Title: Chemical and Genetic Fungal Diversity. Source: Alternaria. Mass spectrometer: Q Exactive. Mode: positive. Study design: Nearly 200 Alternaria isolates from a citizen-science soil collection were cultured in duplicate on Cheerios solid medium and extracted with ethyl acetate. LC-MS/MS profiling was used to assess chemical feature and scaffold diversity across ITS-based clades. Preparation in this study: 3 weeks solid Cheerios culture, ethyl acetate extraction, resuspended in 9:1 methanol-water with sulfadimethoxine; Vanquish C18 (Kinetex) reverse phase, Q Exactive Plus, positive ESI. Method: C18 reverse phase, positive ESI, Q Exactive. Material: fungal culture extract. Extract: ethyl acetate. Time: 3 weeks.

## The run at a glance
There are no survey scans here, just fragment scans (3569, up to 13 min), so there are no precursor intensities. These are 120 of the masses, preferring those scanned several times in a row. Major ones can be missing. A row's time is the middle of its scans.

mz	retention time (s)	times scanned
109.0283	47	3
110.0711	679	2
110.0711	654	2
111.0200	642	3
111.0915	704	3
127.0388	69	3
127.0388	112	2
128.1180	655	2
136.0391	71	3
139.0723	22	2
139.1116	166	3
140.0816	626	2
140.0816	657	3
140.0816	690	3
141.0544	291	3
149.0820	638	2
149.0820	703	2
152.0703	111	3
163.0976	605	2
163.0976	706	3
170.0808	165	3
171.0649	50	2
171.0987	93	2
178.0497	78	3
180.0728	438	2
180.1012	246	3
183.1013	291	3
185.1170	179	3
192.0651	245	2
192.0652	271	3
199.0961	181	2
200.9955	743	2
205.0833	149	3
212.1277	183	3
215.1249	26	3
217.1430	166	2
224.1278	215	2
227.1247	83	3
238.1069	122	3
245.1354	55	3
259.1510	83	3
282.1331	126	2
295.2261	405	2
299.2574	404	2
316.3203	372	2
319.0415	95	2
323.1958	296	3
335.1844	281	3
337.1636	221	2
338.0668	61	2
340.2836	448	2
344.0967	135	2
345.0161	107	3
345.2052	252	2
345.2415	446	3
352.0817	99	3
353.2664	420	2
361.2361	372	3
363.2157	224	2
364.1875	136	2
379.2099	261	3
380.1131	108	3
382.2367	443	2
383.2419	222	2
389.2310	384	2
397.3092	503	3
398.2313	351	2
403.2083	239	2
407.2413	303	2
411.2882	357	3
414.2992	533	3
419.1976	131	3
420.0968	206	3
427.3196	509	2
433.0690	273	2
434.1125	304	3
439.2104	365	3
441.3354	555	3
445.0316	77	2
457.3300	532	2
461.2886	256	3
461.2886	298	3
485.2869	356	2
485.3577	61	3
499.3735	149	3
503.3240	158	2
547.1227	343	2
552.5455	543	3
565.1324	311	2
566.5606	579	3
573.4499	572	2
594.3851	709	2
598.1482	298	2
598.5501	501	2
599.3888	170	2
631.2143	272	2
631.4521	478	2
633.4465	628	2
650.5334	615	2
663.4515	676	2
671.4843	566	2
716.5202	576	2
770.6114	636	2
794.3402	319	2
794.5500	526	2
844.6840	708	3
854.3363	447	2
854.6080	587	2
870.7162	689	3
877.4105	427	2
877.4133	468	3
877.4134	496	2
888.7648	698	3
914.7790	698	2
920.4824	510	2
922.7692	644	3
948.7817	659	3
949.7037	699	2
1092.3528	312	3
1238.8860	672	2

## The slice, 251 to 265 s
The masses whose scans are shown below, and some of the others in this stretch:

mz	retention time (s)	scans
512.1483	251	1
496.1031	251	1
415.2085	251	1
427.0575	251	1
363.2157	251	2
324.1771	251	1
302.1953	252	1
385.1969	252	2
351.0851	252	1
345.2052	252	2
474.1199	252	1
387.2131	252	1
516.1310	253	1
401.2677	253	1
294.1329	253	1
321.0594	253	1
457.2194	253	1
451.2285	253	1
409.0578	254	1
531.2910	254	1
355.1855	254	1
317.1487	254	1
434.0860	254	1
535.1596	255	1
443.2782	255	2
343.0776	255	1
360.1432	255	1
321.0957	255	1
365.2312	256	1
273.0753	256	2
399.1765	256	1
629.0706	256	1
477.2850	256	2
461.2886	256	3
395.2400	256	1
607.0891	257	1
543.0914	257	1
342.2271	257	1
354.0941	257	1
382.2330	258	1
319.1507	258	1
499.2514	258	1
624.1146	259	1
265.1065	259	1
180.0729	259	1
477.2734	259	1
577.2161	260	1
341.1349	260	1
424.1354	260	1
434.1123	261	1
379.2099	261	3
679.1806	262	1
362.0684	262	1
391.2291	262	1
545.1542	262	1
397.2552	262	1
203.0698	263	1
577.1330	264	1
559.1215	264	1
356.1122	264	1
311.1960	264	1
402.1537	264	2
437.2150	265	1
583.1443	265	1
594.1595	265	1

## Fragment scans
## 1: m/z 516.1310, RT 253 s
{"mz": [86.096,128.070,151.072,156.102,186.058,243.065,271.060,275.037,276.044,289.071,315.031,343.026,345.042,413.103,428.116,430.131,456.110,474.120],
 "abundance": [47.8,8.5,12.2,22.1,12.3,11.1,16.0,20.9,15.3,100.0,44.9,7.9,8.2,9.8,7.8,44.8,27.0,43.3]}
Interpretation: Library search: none. Tentative formulas, best first: C25H26NO9S+ 0.50. Mass differences fit C2H2O to 474.120, C2H4O2 to 456.110, C3H2O3 to 430.131. Fragments with one fitting formula: 156.102 C8H14NO2+, 128.070 C6H10NO2+, 86.096 C5H12N+.

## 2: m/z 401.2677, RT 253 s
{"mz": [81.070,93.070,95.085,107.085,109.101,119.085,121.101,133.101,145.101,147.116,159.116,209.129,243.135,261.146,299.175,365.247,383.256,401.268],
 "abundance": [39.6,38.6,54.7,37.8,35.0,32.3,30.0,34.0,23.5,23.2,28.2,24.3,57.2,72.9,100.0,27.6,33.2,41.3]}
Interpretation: Composition C25H37O4+; not identified further. (p = 1.00).
Peaks: m/z 81.070 C6H9+; m/z 93.070 C7H9+; m/z 95.085 C7H11+; m/z 107.085 C8H11+; m/z 109.101 C8H13+; m/z 119.085 C9H11+; m/z 121.101 C9H13+; m/z 133.101 C10H13+; m/z 145.101 C11H13+; m/z 147.116 C11H15+; m/z 159.116 C12H15+; m/z 365.247 C25H33O2+ loss of 2 H2O; m/z 383.256 C25H35O3+ loss of H2O; m/z 401.268 precursor

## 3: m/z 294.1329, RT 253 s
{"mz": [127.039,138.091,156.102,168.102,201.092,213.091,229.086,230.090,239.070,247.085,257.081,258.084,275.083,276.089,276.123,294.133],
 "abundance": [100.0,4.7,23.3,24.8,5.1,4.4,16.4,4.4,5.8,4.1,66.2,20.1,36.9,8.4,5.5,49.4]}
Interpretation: Likely formula C15H19NO5 ([M+H]+, ion C15H20NO5+). (p = 0.89).
Peaks: m/z 127.039 C6H7O3+; m/z 138.091 C8H12NO+; m/z 156.102 C8H14NO2+; m/z 168.102 C9H14NO2+; m/z 201.092 C13H13O2+ loss of C2H7NO3; m/z 213.091 C14H13O2+; m/z 229.086 C14H13O3+; m/z 276.123 C15H18NO4+ loss of H2O; m/z 294.133 precursor

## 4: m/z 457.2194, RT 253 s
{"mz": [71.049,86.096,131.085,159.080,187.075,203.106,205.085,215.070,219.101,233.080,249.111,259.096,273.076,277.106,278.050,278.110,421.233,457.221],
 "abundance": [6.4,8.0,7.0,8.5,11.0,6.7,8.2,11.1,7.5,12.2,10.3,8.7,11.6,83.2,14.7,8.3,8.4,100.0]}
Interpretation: Ion formula probably C26H33O7+. A better scan would help confirm this. (p = 0.65).
Peaks: m/z 71.049 C4H7O+; m/z 131.085 C10H11+; m/z 159.080 C11H11O+; m/z 187.075 C12H11O2+; m/z 203.106 C13H15O2+; m/z 205.085 C12H13O3+; m/z 215.070 C13H11O3+; m/z 219.101 C13H15O3+; m/z 233.080 C13H13O4+; m/z 249.111 C14H17O4+; m/z 259.096 C15H15O4+; m/z 273.076 C15H13O5+; m/z 277.106 C15H17O5+; m/z 457.221 precursor

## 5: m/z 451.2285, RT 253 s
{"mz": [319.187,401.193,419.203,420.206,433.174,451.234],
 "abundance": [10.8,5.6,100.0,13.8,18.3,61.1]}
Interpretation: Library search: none. No formula scored well. Mass differences fit CH4O to 419.203, C5H8O4 to 319.187.

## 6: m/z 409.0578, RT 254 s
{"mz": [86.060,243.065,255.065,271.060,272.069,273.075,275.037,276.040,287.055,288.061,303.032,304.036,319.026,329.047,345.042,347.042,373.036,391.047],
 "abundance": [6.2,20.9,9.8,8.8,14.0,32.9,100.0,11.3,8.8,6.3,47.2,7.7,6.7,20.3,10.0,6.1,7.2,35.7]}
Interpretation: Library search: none. No formula scored well. Mass differences fit H2O to 391.047, CH2O2 + H2O to 345.042. Fragments with one fitting formula: 86.060 C4H8NO+.

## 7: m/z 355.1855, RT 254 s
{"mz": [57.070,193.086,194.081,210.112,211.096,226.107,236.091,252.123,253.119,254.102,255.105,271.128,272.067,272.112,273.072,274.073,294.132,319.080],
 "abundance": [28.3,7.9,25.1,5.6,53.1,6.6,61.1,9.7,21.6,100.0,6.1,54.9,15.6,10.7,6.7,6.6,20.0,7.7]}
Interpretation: Ion formula probably C17H27N2O6+. (p = 0.56).
Peaks: m/z 57.070 C4H9+; m/z 193.086 C11H13O3+; m/z 194.081 C10H12NO3+; m/z 210.112 C11H16NO3+; m/z 211.096 C11H15O4+; m/z 226.107 C11H16NO4+; m/z 236.091 C12H14NO4+; m/z 252.123 C13H18NO4+; m/z 253.119 C12H17N2O4+; m/z 254.102 C12H16NO5+; m/z 271.128 C12H19N2O5+ loss of C5H8O; m/z 272.112 C12H18NO6+ loss of C5H9N; m/z 294.132 C15H20NO5+ loss of C2H7NO

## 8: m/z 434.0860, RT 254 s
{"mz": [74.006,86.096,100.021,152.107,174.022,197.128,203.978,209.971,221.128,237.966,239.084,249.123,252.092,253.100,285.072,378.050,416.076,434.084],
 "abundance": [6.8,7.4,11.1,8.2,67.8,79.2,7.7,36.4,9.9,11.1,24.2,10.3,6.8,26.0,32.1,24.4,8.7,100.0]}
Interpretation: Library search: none. No formula scored well. Mass differences fit H2O to 416.076. Fragments with one fitting formula: 152.107 C9H14NO+, 86.096 C5H12N+.

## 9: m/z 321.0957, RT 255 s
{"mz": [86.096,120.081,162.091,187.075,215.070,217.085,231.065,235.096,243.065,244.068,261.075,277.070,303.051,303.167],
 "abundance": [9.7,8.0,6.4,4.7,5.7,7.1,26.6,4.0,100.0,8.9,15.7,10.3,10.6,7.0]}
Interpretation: Likely formula C16H16O7 ([M+H]+, ion C16H17O7+). (p = 0.80).
Peaks: m/z 187.075 C12H11O2+; m/z 215.070 C13H11O3+; m/z 217.085 C13H13O3+; m/z 231.065 C13H11O4+ loss of C3H6O3; m/z 235.096 C13H15O4+ loss of C3H2O3; m/z 243.065 C14H11O4+ loss of C2H6O3; m/z 261.075 C14H13O5+ loss of C2H4O2; m/z 277.070 C14H13O6+ loss of C2H4O

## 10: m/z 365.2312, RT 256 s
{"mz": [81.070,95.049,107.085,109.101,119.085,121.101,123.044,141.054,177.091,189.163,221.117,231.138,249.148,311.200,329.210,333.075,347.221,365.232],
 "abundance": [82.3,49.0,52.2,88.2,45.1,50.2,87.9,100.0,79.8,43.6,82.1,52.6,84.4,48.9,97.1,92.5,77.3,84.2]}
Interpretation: Likely formula C21H32O5 ([M+H]+, ion C21H33O5+). (p = 0.85).
Peaks: m/z 81.070 C6H9+; m/z 95.049 C6H7O+; m/z 107.085 C8H11+; m/z 109.101 C8H13+; m/z 119.085 C9H11+; m/z 121.101 C9H13+; m/z 123.044 C7H7O2+; m/z 141.054 C7H9O3+; m/z 177.091 C11H13O2+; m/z 189.163 C14H21+; m/z 221.117 C13H17O3+; m/z 231.138 C15H19O2+; m/z 249.148 C15H21O3+; m/z 311.200 C21H27O2+ loss of 3 H2O; m/z 329.210 C21H29O3+ loss of 2 H2O; m/z 347.221 C21H31O4+ loss of H2O; m/z 365.232 precursor

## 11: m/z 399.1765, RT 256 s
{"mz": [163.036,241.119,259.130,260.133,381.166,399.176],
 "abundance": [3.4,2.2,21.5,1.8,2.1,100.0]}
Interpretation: Likely formula C21H28O6 ([M+Na]+, ion C21H28NaO6+). (p = 0.89).
Peaks: m/z 163.036 C7H8NaO3+; m/z 241.119 C14H18NaO2+; m/z 259.130 C14H20NaO3+; m/z 381.166 C21H26NaO5+ loss of H2O; m/z 399.176 precursor
Candidates for C21H28O6 [M+Na]+, with the chance of each: Talarolutin C, CC1CC(=O)C2=C(O1)OC1(C)CCC3(O)C(C)(C)C4OC4C(=O)C3(C)C1C2: 0.13; CC1CC2=C(CC3C(C)(CCC4(O)C(C)(C)C5OC5C(=O)C34C)O2)C(=O)O1: 0.05; other: 0.82

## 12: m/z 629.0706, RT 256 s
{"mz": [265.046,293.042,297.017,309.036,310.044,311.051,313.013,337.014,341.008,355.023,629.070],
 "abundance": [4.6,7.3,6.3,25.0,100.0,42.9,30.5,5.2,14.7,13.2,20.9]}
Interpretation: Ion formula probably C30H22NaO12S+. (p = 0.56).
Peaks: m/z 265.046 C14H10NaO4+; m/z 629.070 precursor

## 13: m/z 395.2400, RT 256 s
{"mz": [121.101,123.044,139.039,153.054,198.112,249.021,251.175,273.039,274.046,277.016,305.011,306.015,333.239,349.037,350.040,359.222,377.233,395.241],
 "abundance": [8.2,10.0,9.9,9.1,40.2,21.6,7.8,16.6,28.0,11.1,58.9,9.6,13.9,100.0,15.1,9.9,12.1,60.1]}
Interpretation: Composition C20H36NaO6+; not identified further. A better scan would help confirm this. Much of the strong signal is not assigned to this ion.

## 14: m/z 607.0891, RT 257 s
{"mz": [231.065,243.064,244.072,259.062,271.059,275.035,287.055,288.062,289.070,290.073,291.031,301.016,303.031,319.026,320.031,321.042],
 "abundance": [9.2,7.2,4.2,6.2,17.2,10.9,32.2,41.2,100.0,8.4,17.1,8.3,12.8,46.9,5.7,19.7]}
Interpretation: Ion formula probably C30H23O12S+. (p = 0.81).
Peaks: m/z 231.065 C13H11O4+; m/z 243.064 C14H11O4+; m/z 271.059 C15H11O5+; m/z 287.055 C15H11O6+; m/z 288.062 C15H12O6+•; m/z 289.070 C15H13O6+; m/z 291.031 C14H11O5S+; m/z 301.016 C15H9O5S+; m/z 303.031 C15H11O5S+; m/z 319.026 C15H11O6S+; m/z 321.042 C15H13O6S+

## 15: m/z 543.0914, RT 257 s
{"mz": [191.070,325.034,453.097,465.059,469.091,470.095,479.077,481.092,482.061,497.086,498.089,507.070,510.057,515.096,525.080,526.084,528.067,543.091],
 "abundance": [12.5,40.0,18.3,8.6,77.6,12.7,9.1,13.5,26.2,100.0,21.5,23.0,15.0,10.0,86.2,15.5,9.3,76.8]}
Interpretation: Likely formula C29H18O11 ([M+H]+, ion C29H19O11+). (p = 0.87).
Peaks: m/z 325.034 C17H9O7+; m/z 453.097 C27H17O7+ loss of C2H2O4; m/z 469.091 C27H17O8+ loss of C2H2O3; m/z 479.077 C28H15O8+ loss of CH2O2 + H2O; m/z 481.092 C28H17O8+ loss of CH2O3; m/z 482.061 C27H14O9+•; m/z 497.086 C28H17O9+ loss of CH2O2; m/z 507.070 C29H15O9+ loss of 2 H2O; m/z 515.096 C28H19O10+ loss of CO; m/z 525.080 C29H17O10+ loss of H2O; m/z 543.091 precursor

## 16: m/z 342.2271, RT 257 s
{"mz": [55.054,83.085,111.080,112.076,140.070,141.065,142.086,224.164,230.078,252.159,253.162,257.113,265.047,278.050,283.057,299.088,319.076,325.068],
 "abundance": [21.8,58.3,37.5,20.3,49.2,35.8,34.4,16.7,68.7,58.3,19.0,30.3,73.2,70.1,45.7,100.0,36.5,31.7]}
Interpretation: Composition C18H32NO5+; not identified further. A better scan would help confirm this. Much of the strong signal is not assigned to this ion.

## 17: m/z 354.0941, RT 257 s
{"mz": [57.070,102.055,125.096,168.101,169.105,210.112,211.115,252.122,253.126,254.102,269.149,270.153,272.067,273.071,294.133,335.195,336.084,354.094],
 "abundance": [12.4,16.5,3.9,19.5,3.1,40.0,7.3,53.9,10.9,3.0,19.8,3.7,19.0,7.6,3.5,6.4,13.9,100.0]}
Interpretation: Ion formula probably C17H17NNaO6+. A better scan would help confirm this.

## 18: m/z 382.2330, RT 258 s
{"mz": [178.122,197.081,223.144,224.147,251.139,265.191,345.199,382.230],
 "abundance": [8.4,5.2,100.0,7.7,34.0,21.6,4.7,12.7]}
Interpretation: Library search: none. Tentative formulas, best first: C19H32N3O5+ 0.41.

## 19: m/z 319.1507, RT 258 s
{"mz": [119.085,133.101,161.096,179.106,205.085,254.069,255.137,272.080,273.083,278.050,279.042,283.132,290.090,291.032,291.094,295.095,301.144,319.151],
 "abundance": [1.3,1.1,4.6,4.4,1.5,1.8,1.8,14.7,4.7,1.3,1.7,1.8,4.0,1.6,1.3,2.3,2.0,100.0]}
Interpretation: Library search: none. No formula scored well. Fragments with one fitting formula: 133.101 C10H13+, 119.085 C9H11+.

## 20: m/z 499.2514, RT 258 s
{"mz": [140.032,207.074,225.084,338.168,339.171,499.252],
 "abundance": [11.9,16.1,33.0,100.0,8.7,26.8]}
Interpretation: Ion formula probably C24H36N4NaO6+. (p = 0.54).
Peaks: m/z 140.032 C4H7NNaO3+; m/z 207.074 C8H12N2NaO3+; m/z 225.084 C8H14N2NaO4+; m/z 338.168 C14H25N3NaO5+; m/z 499.252 precursor

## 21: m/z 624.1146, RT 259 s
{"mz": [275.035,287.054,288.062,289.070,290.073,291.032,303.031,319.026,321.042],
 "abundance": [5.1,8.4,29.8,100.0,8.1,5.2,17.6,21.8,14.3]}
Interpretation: Likely formula C30H22O12S ([M+NH4]+, ion C30H26NO12S+). (p = 0.76).
Peaks: m/z 287.054 C15H11O6+; m/z 288.062 C15H12O6+•; m/z 289.070 C15H13O6+; m/z 291.032 C14H11O5S+; m/z 303.031 C15H11O5S+; m/z 319.026 C15H11O6S+; m/z 321.042 C15H13O6S+

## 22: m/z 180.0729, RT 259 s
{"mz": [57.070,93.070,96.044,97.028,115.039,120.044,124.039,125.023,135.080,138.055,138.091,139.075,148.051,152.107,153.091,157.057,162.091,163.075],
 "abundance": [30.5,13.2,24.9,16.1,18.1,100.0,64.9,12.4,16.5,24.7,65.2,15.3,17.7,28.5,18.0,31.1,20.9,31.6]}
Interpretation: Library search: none. No formula scored well. Fragments with one fitting formula: 97.028 C5H5O2+, 96.044 C5H6NO+, 57.070 C4H9+.

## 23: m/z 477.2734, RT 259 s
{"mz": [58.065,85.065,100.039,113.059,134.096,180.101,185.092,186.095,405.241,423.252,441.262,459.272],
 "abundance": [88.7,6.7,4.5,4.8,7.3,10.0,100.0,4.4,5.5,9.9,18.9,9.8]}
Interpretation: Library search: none. Tentative formulas, best first: C29H37N2O4+ 0.43. Fragments with one fitting formula: 134.096 C9H12N+, 85.065 C5H9O+, 58.065 C3H8N+.

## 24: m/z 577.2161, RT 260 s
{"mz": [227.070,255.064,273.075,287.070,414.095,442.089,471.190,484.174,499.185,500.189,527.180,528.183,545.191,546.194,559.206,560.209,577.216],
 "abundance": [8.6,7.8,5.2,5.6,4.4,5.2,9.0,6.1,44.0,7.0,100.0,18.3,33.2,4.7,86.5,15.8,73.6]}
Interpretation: Likely formula C31H32N2O9 ([M+H]+, ion C31H33N2O9+). (p = 0.74).
Peaks: m/z 227.070 C14H11O3+; m/z 255.064 C15H11O4+; m/z 273.075 C15H13O5+; m/z 287.070 C19H11O3+; m/z 414.095 C24H16NO6+; m/z 471.190 C28H27N2O5+; m/z 484.174 C29H26NO6+ loss of C2H7NO3; m/z 499.185 C29H27N2O6+ loss of C2H6O3; m/z 527.180 C30H27N2O7+; m/z 545.191 C30H29N2O8+ loss of CH4O; m/z 559.206 C31H31N2O8+ loss of H2O; m/z 577.216 precursor

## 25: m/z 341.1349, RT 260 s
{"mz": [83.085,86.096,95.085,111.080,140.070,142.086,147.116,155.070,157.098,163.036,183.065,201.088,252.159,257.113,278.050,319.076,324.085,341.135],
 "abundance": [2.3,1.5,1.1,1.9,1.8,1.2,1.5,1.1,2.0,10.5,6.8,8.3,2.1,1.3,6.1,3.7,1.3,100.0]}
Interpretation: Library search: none. No formula scored well. Fragments with one fitting formula: 155.070 C8H11O3+, 147.116 C11H15+, 142.086 C7H12NO2+, 140.070 C7H10NO2+, 111.080 C7H11O+, 95.085 C7H11+, 86.096 C5H12N+, 83.085 C6H11+.

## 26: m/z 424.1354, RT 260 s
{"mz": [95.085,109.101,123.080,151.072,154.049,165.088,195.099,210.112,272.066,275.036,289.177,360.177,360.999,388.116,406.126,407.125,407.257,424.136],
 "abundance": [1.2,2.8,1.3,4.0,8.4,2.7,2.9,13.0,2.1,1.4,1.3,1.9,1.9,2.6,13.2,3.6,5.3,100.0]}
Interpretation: Ion formula probably C21H23NNaO7+. (p = 0.63).
Peaks: m/z 95.085 C7H11+; m/z 109.101 C8H13+; m/z 123.080 C8H11O+; m/z 151.072 C7H12NaO2+; m/z 154.049 C7H8NO3+; m/z 165.088 C8H14NaO2+; m/z 195.099 C9H16NaO3+; m/z 210.112 C11H16NO3+; m/z 406.126 C21H21NNaO6+ loss of H2O; m/z 424.136 precursor

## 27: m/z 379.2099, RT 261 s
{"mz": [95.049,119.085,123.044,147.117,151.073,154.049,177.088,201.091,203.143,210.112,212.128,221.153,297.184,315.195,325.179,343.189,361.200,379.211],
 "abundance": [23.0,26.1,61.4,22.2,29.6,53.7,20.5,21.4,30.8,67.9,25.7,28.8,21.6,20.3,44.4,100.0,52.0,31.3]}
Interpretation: Likely formula C21H30O6 ([M+H]+, ion C21H31O6+). (p = 0.79).
Peaks: m/z 95.049 C6H7O+; m/z 119.085 C9H11+; m/z 123.044 C7H7O2+; m/z 147.117 C11H15+; m/z 201.091 C13H13O2+; m/z 203.143 C14H19O+; m/z 221.153 C14H21O2+; m/z 297.184 C20H25O2+; m/z 315.195 C20H27O3+ loss of CH2O2 + H2O; m/z 325.179 C21H25O3+ loss of 3 H2O; m/z 343.189 C21H27O4+ loss of 2 H2O; m/z 361.200 C21H29O5+ loss of H2O; m/z 379.211 precursor

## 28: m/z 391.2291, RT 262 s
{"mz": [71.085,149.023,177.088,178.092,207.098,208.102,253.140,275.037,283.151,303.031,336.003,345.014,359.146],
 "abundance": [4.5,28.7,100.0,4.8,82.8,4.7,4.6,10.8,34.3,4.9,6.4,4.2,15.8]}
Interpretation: [M+H]+ of C15H30N6O6, probably Hexa(methoxymethyl)melamine, COCN(COC)c1nc(N(COC)COC)nc(N(COC)COC)n1. (p = 0.89).
Peaks: m/z 71.085 C5H11+; m/z 149.023 C8H5O3+; m/z 177.088 C7H9N6+; m/z 207.098 C8H11N6O+
Candidates for C15H30N6O6 [M+H]+, with the chance of each: Hexa(methoxymethyl)melamine, COCN(COC)c1nc(N(COC)COC)nc(N(COC)COC)n1: 0.89; other: 0.11

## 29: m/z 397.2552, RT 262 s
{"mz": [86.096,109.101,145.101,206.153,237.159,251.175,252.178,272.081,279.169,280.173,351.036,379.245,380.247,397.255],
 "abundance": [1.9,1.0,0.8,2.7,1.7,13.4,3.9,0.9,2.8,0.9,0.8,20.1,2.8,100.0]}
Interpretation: Likely formula C20H38O6 ([M+Na]+, ion C20H38NaO6+).

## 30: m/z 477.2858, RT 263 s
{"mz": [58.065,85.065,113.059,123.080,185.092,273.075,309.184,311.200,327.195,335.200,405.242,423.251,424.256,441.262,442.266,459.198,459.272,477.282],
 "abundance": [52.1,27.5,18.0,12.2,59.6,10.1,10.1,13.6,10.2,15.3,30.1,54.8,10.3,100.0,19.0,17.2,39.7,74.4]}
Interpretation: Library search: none. No formula scored well. Fragments with one fitting formula: 123.080 C8H11O+, 113.059 C6H9O2+, 85.065 C5H9O+, 58.065 C3H8N+.

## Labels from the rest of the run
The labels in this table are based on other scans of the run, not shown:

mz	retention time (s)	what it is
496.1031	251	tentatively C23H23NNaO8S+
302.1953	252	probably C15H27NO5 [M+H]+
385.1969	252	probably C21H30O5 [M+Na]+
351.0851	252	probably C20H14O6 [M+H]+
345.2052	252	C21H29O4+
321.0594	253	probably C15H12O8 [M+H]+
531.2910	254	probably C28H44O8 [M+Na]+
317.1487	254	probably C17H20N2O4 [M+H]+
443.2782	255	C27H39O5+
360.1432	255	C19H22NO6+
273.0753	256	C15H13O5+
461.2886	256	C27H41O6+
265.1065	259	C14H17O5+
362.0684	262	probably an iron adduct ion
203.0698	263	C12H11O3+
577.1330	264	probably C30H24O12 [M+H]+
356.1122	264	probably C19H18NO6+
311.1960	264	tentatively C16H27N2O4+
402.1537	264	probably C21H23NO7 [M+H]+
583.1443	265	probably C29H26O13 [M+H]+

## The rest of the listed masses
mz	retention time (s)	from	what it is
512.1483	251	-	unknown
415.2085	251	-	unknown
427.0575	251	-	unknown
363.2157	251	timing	probably [M+H]+ of the molecule that gives 385.1969 (C21H30O5)
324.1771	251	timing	probably [M+Na]+ of the molecule that gives 302.1953 (C15H27NO5)
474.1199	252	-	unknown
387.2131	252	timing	probably [M+Na]+ of the molecule that gives 365.2312 (C21H32O5)
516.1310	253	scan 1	unknown
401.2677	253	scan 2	C25H37O4+
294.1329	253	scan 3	probably C15H19NO5 [M+H]+
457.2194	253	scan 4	tentatively C26H33O7+
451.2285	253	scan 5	unknown
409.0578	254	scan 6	unknown
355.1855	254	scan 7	tentatively C17H27N2O6+
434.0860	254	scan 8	unknown
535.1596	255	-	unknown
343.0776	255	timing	probably [M+Na]+ of the molecule that gives 321.0957 (C16H16O7)
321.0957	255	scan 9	probably C16H16O7 [M+H]+
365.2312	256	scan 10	probably C21H32O5 [M+H]+
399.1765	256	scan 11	probably C21H28O6 [M+Na]+
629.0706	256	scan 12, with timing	probably [M+Na]+ of the molecule that gives 624.1146 (C30H22O12S)
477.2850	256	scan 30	unknown
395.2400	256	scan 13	probably C20H36NaO6+ (the spectrum may be mixed)
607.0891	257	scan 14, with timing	probably [M+H]+ of the molecule that gives 624.1146 (C30H22O12S)
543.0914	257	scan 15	probably C29H18O11 [M+H]+
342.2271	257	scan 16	probably C18H32NO5+ (the spectrum may be mixed)
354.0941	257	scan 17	tentatively C17H17NNaO6+
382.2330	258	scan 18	unknown
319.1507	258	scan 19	unknown
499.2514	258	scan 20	tentatively C24H36N4NaO6+
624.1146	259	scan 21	probably C30H22O12S [M+NH4]+
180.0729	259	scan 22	unknown
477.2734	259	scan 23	unknown
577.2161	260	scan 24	probably C31H32N2O9 [M+H]+
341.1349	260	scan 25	unknown
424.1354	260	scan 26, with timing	probably [M+Na]+ of the molecule that gives 402.1537 (C21H23NO7)
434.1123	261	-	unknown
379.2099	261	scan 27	probably C21H30O6 [M+H]+
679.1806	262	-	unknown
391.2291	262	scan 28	likely Hexa(methoxymethyl)melamine, C15H30N6O6 [M+H]+, usually a lab contaminant
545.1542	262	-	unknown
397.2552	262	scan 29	probably C20H38O6 [M+Na]+
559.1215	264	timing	probably [M+H-H2O]+ of the molecule that gives 577.1330 (C30H24O12)
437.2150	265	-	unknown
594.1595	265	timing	probably [M+NH4]+ of the molecule that gives 577.1330 (C30H24O12)

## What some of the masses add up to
- At 252 s, 2 masses probably come from one molecule, C15H27NO5: 302.1953 [M+H]+ and 324.1771 [M+Na]+.
- At 252 s, 2 masses probably come from one molecule, C21H30O5: 385.1969 [M+Na]+ and 363.2157 [M+H]+.
- At 255 s, 2 masses probably come from one molecule, C16H16O7: 321.0957 [M+H]+ and 343.0776 [M+Na]+.
- At 256 s, 2 masses probably come from one molecule, C21H32O5: 365.2312 [M+H]+ and 387.2131 [M+Na]+.
- At 259 s, 3 masses probably come from one molecule, C30H22O12S: 624.1146 [M+NH4]+, 607.0891 [M+H]+ and 629.0706 [M+Na]+.
- At 264 s, 3 masses probably come from one molecule, C30H24O12: 577.1330 [M+H]+, 594.1595 [M+NH4]+ and 559.1215 [M+H-H2O]+.
- At 264 s, 2 masses probably come from one molecule, C21H23NO7: 402.1537 [M+H]+ and 424.1354 [M+Na]+.